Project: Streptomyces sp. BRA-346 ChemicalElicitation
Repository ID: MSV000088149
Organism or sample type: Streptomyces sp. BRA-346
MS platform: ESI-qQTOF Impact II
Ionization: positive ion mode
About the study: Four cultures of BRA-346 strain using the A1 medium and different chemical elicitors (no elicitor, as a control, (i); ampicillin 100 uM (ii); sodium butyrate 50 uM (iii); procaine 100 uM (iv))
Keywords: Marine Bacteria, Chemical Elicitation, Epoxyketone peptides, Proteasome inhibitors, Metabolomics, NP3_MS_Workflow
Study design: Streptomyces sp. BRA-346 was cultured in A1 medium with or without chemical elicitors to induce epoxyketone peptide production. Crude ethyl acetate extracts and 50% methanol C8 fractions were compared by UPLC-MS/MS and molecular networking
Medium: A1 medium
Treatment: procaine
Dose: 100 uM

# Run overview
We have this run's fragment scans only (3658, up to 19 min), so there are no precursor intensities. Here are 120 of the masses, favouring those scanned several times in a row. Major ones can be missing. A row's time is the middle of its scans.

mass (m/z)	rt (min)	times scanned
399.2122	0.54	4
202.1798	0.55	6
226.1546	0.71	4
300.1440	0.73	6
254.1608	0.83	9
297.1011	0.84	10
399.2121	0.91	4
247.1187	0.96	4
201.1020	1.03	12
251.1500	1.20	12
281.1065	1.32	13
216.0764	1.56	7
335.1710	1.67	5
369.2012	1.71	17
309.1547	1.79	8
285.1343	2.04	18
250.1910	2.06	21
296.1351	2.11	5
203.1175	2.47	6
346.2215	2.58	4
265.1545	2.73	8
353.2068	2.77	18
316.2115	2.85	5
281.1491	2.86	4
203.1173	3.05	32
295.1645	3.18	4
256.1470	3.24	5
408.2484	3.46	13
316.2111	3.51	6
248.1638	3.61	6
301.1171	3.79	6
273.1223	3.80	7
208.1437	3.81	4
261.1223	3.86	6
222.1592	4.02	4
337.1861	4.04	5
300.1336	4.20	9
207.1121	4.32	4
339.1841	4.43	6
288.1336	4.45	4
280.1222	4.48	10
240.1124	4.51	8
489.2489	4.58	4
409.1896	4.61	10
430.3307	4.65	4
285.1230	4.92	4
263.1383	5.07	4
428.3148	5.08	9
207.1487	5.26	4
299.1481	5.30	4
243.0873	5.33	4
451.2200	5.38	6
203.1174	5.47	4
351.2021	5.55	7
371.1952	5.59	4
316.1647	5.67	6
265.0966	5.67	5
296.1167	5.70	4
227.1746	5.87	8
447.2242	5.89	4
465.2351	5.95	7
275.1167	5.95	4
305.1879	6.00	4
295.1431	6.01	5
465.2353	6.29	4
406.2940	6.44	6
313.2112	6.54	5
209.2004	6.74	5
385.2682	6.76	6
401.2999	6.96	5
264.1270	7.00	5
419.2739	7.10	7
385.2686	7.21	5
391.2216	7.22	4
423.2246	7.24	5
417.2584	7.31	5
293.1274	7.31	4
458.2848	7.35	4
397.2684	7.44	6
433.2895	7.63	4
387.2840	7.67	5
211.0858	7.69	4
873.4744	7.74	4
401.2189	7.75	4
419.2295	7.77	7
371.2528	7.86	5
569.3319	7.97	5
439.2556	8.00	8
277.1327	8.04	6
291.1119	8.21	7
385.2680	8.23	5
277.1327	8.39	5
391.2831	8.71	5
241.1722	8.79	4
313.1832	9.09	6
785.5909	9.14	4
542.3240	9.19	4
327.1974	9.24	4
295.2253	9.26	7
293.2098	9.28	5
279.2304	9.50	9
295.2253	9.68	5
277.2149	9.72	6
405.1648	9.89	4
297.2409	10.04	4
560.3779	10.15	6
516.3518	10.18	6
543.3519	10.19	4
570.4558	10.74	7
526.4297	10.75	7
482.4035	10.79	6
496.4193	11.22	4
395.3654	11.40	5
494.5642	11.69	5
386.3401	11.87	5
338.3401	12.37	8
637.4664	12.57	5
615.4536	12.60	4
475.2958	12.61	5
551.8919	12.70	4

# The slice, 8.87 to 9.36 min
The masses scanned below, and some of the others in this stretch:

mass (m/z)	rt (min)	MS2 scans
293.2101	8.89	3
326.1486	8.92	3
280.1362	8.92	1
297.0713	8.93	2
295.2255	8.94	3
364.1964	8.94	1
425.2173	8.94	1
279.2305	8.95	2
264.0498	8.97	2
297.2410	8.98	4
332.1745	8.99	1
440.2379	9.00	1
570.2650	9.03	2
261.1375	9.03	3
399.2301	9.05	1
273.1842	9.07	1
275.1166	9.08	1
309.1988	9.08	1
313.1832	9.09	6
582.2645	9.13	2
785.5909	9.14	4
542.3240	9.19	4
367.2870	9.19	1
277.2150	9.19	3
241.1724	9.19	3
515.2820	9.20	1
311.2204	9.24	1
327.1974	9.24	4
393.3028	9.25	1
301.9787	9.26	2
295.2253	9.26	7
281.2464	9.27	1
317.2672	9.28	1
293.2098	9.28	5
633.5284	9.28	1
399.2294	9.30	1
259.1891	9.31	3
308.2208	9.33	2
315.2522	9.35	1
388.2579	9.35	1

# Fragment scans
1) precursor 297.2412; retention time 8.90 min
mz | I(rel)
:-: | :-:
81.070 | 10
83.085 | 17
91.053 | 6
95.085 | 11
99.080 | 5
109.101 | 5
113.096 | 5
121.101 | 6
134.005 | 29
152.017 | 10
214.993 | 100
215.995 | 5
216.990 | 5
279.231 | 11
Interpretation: Losses from the precursor: H2O to 279.231. The ion is C18H33O3+. Some main peaks are unassigned, so the spectrum may be mixed.

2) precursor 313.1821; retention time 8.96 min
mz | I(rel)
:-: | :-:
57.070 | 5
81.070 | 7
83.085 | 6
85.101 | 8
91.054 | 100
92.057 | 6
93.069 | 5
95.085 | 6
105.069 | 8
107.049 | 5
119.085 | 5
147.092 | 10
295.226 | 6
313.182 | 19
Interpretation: [M+H]+ of C17H28O3S; probably 4-undecylbenzenesulfonic acid, CCCCCCCCCCCc1ccc(S(=O)(=O)O)cc1 or a near isomer. Likely class: Benzene and substituted derivatives.

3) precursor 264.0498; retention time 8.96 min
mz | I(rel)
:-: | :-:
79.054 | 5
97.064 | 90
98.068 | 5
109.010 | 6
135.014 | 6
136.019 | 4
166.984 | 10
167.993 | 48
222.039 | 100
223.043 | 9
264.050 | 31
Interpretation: Losses from the precursor: C2H2O to 222.039. Ion C13H14NOS2+, likely [M+H]+ of C13H13NOS2; structure open.

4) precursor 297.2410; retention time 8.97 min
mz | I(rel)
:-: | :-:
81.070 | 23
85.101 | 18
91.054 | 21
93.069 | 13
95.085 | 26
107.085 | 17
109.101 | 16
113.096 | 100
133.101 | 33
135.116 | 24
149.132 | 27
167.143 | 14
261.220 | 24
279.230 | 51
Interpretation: The ion is C18H33O3+. Likely class: Fatty Acyls.

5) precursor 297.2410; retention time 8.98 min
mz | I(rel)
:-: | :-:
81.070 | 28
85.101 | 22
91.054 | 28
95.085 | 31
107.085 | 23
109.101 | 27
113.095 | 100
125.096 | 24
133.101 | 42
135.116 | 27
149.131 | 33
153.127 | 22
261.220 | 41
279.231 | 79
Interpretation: The ion is C18H33O3+. Likely class: Fatty Acyls.

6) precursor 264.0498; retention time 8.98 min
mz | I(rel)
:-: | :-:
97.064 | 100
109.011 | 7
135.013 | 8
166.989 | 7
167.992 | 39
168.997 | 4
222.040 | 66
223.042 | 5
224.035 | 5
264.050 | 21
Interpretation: Losses from the precursor: C2H2O to 222.040. Ion C13H14NOS2+, likely [M+H]+ of C13H13NOS2; structure open. Likely class: Benzothiazoles.

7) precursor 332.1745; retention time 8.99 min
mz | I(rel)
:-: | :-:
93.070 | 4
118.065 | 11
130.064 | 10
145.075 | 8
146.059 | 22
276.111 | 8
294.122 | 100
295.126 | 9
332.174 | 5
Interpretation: By mass alone: 145.075 C9H9N2+, 130.064 C9H8N+, 118.065 C8H8N+. No confident formula. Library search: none.

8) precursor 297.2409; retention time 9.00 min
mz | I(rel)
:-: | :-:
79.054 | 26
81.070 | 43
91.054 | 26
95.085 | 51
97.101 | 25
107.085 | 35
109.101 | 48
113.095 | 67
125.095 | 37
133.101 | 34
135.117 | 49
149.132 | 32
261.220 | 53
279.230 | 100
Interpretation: The ion is C18H33O3+.

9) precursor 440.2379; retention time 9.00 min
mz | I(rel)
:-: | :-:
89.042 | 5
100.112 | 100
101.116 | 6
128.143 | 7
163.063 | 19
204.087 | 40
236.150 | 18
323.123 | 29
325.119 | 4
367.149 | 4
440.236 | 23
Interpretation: By mass alone: 128.143 C8H18N+, 100.112 C6H14N+. Candidate ion formulas, none certain: C21H34N3O7+ 0.12. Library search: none.

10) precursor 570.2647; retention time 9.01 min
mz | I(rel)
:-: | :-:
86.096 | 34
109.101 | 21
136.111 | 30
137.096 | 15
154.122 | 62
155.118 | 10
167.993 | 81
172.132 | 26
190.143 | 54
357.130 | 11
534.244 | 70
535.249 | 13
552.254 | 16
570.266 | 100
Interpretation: Losses from the precursor: H2O to 552.254, 2 H2O to 534.244. By mass alone: 155.118 C8H15N2O+, 136.111 C9H14N+, 109.101 C8H13+, 86.096 C5H12N+. Often a marker: 86.096 (leucine or isoleucine immonium); isomers are possible. Candidate ion formulas, none certain: C26H40N3O11+ 0.19. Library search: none.

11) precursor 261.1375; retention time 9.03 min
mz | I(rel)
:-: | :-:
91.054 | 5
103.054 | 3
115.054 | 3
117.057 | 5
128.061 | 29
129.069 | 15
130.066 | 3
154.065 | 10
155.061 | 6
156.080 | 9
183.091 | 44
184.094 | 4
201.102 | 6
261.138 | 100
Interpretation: Losses from the precursor: C6H6 to 183.091. [M+H]+ of C18H16N2; a weak lead is 2,5-dibenzylpyrazine, c1ccc(Cc2cnc(Cc3ccccc3)cn2)cc1 or something close to it.
Chance of each structure for C18H16N2 [M+H]+: 2,5-dibenzylpyrazine, c1ccc(Cc2cnc(Cc3ccccc3)cn2)cc1: 0.37 | 4,6-dibenzylpyrimidine, c1ccc(Cc2cc(Cc3ccccc3)ncn2)cc1: 0.04 | none of these: 0.59

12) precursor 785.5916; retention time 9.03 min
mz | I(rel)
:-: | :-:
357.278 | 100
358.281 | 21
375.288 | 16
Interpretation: The ion is C48H81O8+. Likely class: Steroids and steroid derivatives.

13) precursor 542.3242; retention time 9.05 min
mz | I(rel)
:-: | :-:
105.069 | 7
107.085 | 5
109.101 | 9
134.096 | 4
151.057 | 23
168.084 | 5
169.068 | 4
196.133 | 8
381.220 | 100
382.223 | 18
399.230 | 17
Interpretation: By mass alone: 109.101 C8H13+, 107.085 C8H11+, 105.069 C8H9+. Candidate ion formulas, none certain: C27H48N3O6S+ 0.11. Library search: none.

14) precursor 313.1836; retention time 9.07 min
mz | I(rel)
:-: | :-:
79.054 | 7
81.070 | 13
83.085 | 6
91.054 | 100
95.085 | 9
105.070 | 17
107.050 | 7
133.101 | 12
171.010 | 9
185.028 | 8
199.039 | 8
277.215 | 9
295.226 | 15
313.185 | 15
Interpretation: Ion C17H29O3S+, likely [M+H]+ of C17H28O3S; structure open. Likely class: Benzene and substituted derivatives.
Chance of each structure for C17H28O3S [M+H]+: 4-undecylbenzenesulfonic acid, CCCCCCCCCCCc1ccc(S(=O)(=O)O)cc1: 0.51 | none of these: 0.49

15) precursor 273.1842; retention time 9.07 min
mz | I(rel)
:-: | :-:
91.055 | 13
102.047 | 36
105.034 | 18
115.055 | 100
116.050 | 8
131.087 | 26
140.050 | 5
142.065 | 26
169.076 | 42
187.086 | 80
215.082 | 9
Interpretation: The ion is C18H25O2+. A better scan would help confirm this. Some main peaks are unassigned, so the spectrum may be mixed.

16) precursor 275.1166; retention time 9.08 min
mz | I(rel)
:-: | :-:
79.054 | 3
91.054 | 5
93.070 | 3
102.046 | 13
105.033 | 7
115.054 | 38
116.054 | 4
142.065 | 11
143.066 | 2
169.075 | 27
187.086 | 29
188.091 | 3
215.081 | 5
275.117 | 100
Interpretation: Ion C18H15N2O+, likely [M+H]+ of C18H14N2O; structure open.

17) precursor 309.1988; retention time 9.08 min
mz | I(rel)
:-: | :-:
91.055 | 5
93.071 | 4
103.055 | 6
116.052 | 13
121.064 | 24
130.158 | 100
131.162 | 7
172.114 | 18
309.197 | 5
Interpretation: Ion C17H29N2OS+, likely [M+H]+ of C17H28N2OS; structure open.

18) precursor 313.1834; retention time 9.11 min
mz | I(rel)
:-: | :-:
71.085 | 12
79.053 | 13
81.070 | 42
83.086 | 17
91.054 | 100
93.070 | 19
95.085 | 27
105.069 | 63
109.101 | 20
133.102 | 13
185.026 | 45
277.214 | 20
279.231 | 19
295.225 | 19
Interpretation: [M+H]+ of C17H28O3S; a weak lead is 4-undecylbenzenesulfonic acid, CCCCCCCCCCCc1ccc(S(=O)(=O)O)cc1 or something close to it. A better scan would help confirm this.

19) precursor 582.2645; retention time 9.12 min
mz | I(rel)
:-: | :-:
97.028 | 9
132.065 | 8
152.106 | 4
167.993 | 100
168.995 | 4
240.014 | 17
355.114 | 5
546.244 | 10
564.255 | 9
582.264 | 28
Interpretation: By mass alone: 132.065 C5H10NO3+. Candidate ion formulas, none certain: C27H40N3O11+ 0.25. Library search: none.

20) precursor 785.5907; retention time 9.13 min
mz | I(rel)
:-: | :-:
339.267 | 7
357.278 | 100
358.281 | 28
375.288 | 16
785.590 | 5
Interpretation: The ion is C48H81O8+.

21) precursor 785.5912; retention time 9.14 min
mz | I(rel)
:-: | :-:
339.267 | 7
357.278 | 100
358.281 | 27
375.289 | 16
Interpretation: The ion is C48H81O8+. Likely class: Steroids and steroid derivatives.

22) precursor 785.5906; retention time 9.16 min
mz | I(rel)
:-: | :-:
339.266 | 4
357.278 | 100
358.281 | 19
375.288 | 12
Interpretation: The ion is C48H81O8+.

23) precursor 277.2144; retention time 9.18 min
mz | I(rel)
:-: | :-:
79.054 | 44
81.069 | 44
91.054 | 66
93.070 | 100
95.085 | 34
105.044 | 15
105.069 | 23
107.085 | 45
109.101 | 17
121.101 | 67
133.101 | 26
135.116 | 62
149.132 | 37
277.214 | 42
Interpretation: The ion is C18H29O2+.

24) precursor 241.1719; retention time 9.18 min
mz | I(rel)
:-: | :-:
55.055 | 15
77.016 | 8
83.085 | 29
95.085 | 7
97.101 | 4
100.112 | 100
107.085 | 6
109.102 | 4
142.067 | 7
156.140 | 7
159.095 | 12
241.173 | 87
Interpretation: N,N'-Dicyclohexylthiourea, C13H24N2S, [M+H]+, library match (level 2). SMILES S=C(NC1CCCCC1)NC1CCCCC1 No standard was run, so an isomer is possible.

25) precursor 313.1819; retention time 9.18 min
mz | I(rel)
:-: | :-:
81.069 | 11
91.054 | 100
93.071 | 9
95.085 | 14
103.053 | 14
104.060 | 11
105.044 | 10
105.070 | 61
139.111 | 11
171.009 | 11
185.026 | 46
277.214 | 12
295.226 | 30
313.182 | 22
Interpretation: Ion C17H29O3S+, likely [M+H]+ of C17H28O3S; structure open. Likely class: Benzene and substituted derivatives.
Chance of each structure for C17H28O3S [M+H]+: 4-undecylbenzenesulfonic acid, CCCCCCCCCCCc1ccc(S(=O)(=O)O)cc1: 0.51 | none of these: 0.49

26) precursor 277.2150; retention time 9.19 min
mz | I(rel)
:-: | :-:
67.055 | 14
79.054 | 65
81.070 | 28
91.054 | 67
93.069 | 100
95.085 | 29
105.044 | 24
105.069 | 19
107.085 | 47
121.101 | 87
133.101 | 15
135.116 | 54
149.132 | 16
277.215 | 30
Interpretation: The ion is C18H29O2+.

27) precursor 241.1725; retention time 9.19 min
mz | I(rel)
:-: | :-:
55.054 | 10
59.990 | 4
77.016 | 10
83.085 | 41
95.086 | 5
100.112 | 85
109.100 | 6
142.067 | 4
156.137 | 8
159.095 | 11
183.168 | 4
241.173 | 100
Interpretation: Neutral formula C13H24N2S ([M+H]+); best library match N,N'-Dicyclohexylthiourea, SMILES C1(NC(=S)NC2CCCCC2)CCCCC1. A positional isomer or stereoisomer could give the same spectrum.

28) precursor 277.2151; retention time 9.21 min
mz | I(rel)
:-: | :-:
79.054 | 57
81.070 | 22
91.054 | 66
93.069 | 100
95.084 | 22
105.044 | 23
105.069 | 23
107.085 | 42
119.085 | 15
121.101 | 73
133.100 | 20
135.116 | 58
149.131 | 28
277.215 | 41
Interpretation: The ion is C18H29O2+.

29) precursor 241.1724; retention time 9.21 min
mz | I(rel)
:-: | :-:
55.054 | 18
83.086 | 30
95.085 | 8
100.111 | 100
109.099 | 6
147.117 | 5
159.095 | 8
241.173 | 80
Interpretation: The ion is C13H25N2S+.

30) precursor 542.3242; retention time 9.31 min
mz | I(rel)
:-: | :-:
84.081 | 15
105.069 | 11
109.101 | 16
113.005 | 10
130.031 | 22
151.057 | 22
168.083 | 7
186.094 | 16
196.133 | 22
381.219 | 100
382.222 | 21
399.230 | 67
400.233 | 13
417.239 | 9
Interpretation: By mass alone: 109.101 C8H13+, 84.081 C5H10N+. Candidate ion formulas, none certain: C27H48N3O6S+ 0.15. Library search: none.

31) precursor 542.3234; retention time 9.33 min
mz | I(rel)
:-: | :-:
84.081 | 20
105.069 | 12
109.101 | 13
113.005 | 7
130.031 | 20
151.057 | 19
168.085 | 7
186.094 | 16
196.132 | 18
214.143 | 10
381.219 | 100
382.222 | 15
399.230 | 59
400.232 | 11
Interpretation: By mass alone: 109.101 C8H13+, 105.069 C8H9+, 84.081 C5H10N+. Often a marker: 84.081 (lysine or pipecolate immonium); isomers are possible. Candidate ion formulas, none certain: C27H48N3O6S+ 0.15. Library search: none.

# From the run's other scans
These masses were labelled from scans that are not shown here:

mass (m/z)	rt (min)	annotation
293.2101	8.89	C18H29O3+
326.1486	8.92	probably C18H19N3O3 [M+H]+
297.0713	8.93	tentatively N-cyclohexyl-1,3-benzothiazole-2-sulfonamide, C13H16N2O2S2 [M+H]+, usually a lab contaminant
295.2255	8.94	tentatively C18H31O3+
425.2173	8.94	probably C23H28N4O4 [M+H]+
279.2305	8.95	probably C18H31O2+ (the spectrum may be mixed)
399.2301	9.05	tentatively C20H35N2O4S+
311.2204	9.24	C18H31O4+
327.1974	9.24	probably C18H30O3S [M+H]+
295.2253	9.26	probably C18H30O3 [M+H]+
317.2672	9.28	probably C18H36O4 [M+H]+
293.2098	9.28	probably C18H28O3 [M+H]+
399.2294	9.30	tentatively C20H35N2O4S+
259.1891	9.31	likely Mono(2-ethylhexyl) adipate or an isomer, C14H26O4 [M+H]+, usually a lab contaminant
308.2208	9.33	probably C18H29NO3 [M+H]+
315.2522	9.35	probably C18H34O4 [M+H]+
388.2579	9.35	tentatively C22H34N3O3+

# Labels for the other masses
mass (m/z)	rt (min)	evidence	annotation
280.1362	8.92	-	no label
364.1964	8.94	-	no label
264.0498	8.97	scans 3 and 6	probably C13H13NOS2 [M+H]+
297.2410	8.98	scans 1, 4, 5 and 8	probably C18H33O3+ (the spectrum may be mixed)
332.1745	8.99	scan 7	no label
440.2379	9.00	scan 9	no label
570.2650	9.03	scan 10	no label
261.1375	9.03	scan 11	tentatively 2,5-dibenzylpyrazine or an isomer, C18H16N2 [M+H]+
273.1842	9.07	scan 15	probably C18H25O2+ (the spectrum may be mixed)
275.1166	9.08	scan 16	probably C18H14N2O [M+H]+
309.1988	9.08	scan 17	probably C17H28N2OS [M+H]+
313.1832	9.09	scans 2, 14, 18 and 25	likely 4-undecylbenzenesulfonic acid or an isomer, C17H28O3S [M+H]+, usually a lab contaminant
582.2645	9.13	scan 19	no label
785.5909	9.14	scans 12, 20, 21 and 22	C48H81O8+
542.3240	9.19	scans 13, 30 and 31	no label
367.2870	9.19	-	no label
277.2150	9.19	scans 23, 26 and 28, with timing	probably [M+H-H2O]+ of the molecule that gives 295.2253 (C18H30O3)
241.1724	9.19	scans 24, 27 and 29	putatively N,N'-Dicyclohexylthiourea, C13H24N2S [M+H]+, usually a lab contaminant
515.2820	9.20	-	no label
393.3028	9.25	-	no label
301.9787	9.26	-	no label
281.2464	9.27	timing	probably [M+H-2H2O]+ of the molecule that gives 317.2672 (C18H36O4)
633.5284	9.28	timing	probably [2M+H]+ of the molecule that gives 317.2672 (C18H36O4)

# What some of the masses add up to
- At 9.26 min, 2 masses probably come from one molecule, C18H30O3: 295.2253 [M+H]+ and 277.2150 [M+H-H2O]+.
- At 9.28 min, 3 masses probably come from one molecule, C18H36O4: 317.2672 [M+H]+, 281.2464 [M+H-2H2O]+ and 633.5284 [2M+H]+.